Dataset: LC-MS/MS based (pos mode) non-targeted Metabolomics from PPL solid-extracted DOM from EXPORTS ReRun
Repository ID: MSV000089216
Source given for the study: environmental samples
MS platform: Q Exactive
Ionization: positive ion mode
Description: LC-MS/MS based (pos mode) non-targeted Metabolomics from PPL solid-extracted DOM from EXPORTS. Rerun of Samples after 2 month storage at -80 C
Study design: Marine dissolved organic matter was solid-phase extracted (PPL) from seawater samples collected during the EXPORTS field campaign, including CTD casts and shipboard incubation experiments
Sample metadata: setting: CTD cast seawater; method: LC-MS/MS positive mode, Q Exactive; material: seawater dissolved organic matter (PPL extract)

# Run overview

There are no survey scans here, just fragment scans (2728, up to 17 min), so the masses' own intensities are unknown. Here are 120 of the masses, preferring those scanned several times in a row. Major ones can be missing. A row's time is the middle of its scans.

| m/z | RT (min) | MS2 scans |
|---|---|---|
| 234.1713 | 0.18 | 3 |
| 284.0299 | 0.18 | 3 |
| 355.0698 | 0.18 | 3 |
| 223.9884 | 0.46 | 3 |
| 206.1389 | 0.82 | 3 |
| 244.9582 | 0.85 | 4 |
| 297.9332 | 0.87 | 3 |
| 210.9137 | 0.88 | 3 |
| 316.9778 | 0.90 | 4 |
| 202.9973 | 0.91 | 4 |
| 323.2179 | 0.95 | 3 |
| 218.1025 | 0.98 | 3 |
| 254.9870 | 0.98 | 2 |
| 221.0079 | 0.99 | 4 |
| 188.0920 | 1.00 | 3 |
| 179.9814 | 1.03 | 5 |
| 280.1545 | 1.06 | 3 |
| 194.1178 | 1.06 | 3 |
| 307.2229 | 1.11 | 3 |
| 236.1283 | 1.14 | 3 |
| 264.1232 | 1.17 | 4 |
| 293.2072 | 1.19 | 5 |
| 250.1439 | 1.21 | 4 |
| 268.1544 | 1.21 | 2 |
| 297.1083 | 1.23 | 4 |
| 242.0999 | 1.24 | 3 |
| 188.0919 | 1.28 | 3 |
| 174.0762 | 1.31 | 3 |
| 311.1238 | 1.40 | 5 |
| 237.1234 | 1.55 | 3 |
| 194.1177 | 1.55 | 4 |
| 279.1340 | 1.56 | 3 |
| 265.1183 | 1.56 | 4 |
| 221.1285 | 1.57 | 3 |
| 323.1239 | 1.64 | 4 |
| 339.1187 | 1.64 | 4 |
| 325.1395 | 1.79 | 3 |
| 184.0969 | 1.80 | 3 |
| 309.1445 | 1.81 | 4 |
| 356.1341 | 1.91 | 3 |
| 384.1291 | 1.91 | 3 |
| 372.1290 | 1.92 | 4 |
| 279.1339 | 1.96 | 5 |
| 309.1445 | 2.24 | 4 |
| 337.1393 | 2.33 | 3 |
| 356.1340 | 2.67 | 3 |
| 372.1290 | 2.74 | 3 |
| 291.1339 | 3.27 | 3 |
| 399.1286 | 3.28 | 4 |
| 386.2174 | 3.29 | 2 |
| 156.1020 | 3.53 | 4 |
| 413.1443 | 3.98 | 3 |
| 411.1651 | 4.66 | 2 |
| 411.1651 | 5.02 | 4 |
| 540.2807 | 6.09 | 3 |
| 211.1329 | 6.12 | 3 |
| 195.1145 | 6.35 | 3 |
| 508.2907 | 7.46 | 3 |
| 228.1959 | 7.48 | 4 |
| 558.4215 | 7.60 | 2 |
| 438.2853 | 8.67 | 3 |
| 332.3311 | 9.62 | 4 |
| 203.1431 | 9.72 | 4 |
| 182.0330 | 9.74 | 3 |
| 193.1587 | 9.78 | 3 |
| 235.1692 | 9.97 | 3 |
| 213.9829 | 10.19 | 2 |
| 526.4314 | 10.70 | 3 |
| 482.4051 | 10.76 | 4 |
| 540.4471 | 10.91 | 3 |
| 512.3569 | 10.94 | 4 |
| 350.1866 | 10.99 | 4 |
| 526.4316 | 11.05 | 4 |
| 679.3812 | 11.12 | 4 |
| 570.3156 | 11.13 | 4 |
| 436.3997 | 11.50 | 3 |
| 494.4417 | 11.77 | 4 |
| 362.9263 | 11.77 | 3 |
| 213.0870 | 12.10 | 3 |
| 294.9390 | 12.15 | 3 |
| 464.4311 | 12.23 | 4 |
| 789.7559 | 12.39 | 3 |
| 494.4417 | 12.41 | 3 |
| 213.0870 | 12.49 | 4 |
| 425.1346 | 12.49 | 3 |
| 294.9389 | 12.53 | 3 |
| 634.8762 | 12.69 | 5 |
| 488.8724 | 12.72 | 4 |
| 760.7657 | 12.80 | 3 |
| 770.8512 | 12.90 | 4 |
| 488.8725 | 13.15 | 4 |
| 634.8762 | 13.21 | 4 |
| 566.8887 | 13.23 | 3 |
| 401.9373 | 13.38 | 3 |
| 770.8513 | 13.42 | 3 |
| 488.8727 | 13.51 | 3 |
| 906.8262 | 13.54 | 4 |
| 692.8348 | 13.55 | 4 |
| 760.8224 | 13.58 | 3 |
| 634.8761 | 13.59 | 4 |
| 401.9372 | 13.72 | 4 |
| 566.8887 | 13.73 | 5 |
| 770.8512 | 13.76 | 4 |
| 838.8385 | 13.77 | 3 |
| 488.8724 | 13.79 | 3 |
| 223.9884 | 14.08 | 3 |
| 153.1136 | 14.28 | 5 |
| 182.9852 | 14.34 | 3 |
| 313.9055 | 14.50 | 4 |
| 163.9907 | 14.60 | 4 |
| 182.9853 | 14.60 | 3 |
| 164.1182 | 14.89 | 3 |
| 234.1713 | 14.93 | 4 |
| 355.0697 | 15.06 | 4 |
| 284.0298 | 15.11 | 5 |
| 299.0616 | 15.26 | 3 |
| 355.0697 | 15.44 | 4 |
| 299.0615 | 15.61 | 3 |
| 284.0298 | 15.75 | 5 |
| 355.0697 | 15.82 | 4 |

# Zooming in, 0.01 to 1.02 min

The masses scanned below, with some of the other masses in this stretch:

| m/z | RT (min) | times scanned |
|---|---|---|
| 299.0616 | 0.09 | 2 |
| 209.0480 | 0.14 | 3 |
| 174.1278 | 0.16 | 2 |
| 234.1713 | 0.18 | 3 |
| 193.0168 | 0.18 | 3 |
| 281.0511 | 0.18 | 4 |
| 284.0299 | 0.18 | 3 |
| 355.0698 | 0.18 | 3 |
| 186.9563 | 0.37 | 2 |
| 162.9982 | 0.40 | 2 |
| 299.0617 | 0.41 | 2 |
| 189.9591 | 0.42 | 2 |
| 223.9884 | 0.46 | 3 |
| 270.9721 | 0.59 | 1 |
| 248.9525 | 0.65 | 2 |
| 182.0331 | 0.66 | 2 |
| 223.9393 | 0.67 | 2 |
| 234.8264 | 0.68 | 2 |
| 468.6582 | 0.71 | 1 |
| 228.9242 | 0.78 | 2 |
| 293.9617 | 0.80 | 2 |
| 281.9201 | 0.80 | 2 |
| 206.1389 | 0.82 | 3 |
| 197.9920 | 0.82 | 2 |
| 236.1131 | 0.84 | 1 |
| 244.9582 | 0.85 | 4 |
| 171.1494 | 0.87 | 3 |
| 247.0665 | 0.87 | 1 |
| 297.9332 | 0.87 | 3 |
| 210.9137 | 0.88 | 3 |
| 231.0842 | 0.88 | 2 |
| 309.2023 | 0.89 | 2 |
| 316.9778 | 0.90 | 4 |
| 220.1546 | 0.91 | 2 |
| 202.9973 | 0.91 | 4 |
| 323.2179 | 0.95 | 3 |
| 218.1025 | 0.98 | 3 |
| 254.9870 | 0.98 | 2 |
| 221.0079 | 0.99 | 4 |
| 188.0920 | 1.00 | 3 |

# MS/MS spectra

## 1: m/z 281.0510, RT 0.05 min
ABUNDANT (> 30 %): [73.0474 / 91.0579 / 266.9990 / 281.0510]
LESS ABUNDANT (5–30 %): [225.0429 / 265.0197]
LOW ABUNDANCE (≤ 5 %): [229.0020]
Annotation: Reads as siloxane background ion. Confidence 0.95.

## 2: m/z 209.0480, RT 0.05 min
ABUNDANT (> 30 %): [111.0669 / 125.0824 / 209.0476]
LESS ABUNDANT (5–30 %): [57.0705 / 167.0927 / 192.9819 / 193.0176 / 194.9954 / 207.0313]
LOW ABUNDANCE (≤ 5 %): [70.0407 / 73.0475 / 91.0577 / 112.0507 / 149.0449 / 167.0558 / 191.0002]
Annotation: Reads as siloxane background ion. A better scan would help confirm this. Confidence 0.93.

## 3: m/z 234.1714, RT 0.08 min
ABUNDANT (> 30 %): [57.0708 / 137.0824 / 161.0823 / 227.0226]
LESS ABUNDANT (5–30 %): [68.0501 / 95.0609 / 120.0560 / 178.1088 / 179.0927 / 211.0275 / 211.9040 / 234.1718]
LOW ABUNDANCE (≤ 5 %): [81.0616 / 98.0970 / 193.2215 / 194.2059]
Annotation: C12H20N5+; most likely C12H19N5 as [M+H]+. No structure assigned. Confidence 0.75.
Fragment ions: 57.0708: C4H9+; 68.0501: C4H6N+; 95.0609: C5H7N2+; 98.0970: C6H12N+; 120.0560: C6H6N3+; 137.0824: C6H9N4+ loss of C6H11N; 161.0823: C8H9N4+ loss of C4H11N; 178.1088: C8H12N5+ loss of C4H8; 234.1718: precursor

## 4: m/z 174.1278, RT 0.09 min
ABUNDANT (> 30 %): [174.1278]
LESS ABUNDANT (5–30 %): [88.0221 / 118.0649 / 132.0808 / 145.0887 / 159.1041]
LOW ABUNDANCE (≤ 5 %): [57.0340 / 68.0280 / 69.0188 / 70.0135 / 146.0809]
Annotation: Composition C12H16N+; not identified further. A better scan would help confirm this. Confidence 0.98.
Structure candidates for C12H15N [M+H]+, most likely first: 2,2,4-Trimethyl-1,2-dihydroquinoline, CC1=CC(C)(C)Nc2ccccc21 (34%); none of these (66%)
Fragment ions: 118.0649: C8H8N+ loss of C4H8; 132.0808: C9H10N+ loss of C3H6; 145.0887: C10H11N+•; 159.1041: C11H13N+•; 174.1278: precursor

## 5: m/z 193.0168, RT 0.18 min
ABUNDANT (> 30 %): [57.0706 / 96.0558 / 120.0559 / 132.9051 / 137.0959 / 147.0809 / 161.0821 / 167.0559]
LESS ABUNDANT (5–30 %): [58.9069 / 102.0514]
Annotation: Reads as siloxane background ion. A better scan would help confirm this. Confidence 0.93.

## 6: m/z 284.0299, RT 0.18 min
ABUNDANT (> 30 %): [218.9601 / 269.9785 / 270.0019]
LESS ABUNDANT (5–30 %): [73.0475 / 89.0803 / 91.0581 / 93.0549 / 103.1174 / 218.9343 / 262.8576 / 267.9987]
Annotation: Reads as inorganic or metal-containing ion. A better scan would help confirm this. Confidence 0.78.

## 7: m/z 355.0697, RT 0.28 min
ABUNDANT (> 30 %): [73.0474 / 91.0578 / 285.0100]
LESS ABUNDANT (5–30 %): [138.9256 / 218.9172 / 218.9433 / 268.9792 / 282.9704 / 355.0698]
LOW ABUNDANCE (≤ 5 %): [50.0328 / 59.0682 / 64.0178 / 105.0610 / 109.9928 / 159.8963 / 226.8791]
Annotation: Reads as siloxane background ion. Confidence 0.95.

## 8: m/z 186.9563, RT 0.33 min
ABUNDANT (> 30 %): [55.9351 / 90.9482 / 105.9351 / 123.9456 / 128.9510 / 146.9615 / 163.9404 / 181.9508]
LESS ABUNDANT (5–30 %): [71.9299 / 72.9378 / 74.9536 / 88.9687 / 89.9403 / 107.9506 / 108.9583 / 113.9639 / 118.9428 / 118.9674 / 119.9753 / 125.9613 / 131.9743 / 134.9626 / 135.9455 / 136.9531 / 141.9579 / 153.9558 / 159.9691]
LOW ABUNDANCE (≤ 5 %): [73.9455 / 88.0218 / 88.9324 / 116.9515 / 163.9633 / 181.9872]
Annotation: Reads as inorganic or metal-containing ion. Confidence 0.80.

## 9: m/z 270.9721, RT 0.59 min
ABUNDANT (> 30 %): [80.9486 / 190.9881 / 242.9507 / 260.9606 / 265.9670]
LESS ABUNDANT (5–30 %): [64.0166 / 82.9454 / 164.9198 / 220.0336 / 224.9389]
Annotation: Reads as inorganic or metal-containing ion. Confidence 0.80.

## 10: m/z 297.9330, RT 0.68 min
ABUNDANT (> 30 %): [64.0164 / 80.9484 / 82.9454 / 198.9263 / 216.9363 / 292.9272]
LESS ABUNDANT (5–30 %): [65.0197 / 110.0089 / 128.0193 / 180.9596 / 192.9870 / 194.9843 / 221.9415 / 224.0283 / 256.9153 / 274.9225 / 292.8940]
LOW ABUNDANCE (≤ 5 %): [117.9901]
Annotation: Reads as inorganic or metal-containing ion. Confidence 0.80.

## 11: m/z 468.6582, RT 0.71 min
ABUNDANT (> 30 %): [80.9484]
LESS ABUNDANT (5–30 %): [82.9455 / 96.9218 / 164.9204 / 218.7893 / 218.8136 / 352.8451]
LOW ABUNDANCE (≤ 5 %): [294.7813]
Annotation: Reads as inorganic or metal-containing ion. Confidence 0.80.

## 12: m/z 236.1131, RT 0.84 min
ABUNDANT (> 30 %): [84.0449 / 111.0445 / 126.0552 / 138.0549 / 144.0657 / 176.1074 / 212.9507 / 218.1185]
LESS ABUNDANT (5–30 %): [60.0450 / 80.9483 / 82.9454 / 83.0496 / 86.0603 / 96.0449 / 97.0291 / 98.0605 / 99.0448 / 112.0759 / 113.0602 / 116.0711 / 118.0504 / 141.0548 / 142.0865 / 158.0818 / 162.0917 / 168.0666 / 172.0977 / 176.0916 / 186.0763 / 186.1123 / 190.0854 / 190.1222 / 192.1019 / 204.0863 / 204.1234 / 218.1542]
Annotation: Tentatively Methyl 2-acetamido-2-deoxy-glucopyranoside, COC1OC(CO)C(O)C(O)C1NC(C)=O or a related isomer (C9H17NO6, [M+H]+). Confidence 0.51. Class: Organooxygen compounds.
Fragment ions: 60.0450: C2H6NO+; 83.0496: C5H7O+; 84.0449: C4H6NO+; 86.0603: C4H8NO+; 96.0449: C5H6NO+; 97.0291: C5H5O2+; 98.0605: C5H8NO+; 99.0448: C5H7O2+; 111.0445: C6H7O2+; 112.0759: C6H10NO+; 113.0602: C6H9O2+; 116.0711: C5H10NO2+; 118.0504: C4H8NO3+; 126.0552: C6H8NO2+; 138.0549: C7H8NO2+; 141.0548: C7H9O3+; 142.0865: C7H12NO2+ loss of C2H6O4; 144.0657: C6H10NO3+ loss of C3H8O3; 158.0818: C7H12NO3+ loss of C2H6O3; 168.0666: C8H10NO3+; 172.0977: C8H14NO3+ loss of CH2O2 + H2O; 176.0916: C7H14NO4+ loss of C2H4O2; 186.0763: C8H12NO4+; 204.0863: C8H14NO5+ loss of CH4O

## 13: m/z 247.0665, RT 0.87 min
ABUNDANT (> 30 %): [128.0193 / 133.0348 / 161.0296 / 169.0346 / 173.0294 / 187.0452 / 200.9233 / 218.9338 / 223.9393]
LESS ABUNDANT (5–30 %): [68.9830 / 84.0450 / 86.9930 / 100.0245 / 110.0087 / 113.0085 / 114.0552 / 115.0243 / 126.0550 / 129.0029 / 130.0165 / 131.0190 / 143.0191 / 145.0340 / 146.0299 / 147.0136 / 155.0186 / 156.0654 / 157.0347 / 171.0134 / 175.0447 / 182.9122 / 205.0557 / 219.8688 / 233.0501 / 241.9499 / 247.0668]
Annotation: Losses from the precursor: C2H4O2 to 187.0452, C5H8O4 to 115.0243. No formula scored well. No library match.

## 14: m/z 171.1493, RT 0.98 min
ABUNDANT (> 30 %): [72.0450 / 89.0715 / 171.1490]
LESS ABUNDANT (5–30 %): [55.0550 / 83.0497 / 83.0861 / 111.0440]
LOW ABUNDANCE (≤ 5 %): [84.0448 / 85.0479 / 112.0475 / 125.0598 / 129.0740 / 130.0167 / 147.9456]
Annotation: C9H19N2O+; most likely C9H18N2O as [M+H]+. No structure assigned. Confidence 0.88.
Structure candidates for C9H18N2O [M+H]+, most likely first: 3-Cyclohexyl-1,1-dimethylurea, CN(C)C(=O)NC1CCCCC1 (14%); none of these (86%)
Fragment ions: 55.0550: C4H7+; 72.0450: C3H6NO+ loss of C6H13N; 83.0497: C5H7O+ loss of C4H12N2; 83.0861: C6H11+ loss of C3H8N2O; 89.0715: C3H9N2O+ loss of C6H10; 171.1490: precursor

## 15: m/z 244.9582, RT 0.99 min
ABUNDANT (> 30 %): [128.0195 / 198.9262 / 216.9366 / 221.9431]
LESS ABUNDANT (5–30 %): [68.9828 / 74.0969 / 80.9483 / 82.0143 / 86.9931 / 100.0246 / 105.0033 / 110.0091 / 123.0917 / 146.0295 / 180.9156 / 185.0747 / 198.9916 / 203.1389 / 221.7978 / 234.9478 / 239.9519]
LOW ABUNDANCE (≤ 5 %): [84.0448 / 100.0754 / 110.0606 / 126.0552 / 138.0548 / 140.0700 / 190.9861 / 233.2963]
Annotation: Reads as inorganic or metal-containing ion. Confidence 0.80.

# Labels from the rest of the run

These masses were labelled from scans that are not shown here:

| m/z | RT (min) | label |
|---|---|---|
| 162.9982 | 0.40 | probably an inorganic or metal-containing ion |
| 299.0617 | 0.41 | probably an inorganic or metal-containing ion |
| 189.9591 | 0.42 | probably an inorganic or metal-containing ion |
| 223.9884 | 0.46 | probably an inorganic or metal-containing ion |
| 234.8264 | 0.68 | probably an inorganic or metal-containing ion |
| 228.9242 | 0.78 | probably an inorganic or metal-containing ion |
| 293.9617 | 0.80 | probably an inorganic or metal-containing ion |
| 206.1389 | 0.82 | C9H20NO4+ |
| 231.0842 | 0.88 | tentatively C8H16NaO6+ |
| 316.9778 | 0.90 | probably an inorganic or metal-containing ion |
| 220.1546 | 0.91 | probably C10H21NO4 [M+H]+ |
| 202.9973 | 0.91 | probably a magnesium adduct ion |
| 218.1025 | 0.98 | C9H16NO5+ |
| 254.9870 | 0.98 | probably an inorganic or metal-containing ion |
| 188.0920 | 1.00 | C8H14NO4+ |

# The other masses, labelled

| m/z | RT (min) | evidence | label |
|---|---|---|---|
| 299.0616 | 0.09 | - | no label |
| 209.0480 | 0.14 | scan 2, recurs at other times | probably a siloxane background ion (perhaps background, or a peak's tail) |
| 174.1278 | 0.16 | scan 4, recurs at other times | probably C12H16N+ (perhaps background, or a peak's tail) |
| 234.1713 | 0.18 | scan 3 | probably C12H19N5 [M+H]+ |
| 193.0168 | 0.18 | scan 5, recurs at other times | probably a siloxane background ion (perhaps background, or a peak's tail) |
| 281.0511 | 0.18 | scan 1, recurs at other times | probably a siloxane background ion (perhaps background, or a peak's tail) |
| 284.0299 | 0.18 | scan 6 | probably an inorganic or metal-containing ion |
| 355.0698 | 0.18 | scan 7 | probably a siloxane background ion |
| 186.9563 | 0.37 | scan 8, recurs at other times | probably an inorganic or metal-containing ion (perhaps background, or a peak's tail) |
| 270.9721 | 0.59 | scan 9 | probably an inorganic or metal-containing ion |
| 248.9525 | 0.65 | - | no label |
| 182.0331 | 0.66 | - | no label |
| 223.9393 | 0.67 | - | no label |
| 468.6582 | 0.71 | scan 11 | probably an inorganic or metal-containing ion |
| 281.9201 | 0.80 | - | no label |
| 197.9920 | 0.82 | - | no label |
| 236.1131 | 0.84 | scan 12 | tentatively Methyl 2-acetamido-2-deoxy-glucopyranoside or an isomer, C9H17NO6 [M+H]+ |
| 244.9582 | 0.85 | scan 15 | probably an inorganic or metal-containing ion |
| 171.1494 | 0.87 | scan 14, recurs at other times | probably C9H18N2O [M+H]+ (perhaps background, or a peak's tail) |
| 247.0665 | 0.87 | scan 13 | no label |
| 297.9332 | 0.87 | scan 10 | probably an inorganic or metal-containing ion |
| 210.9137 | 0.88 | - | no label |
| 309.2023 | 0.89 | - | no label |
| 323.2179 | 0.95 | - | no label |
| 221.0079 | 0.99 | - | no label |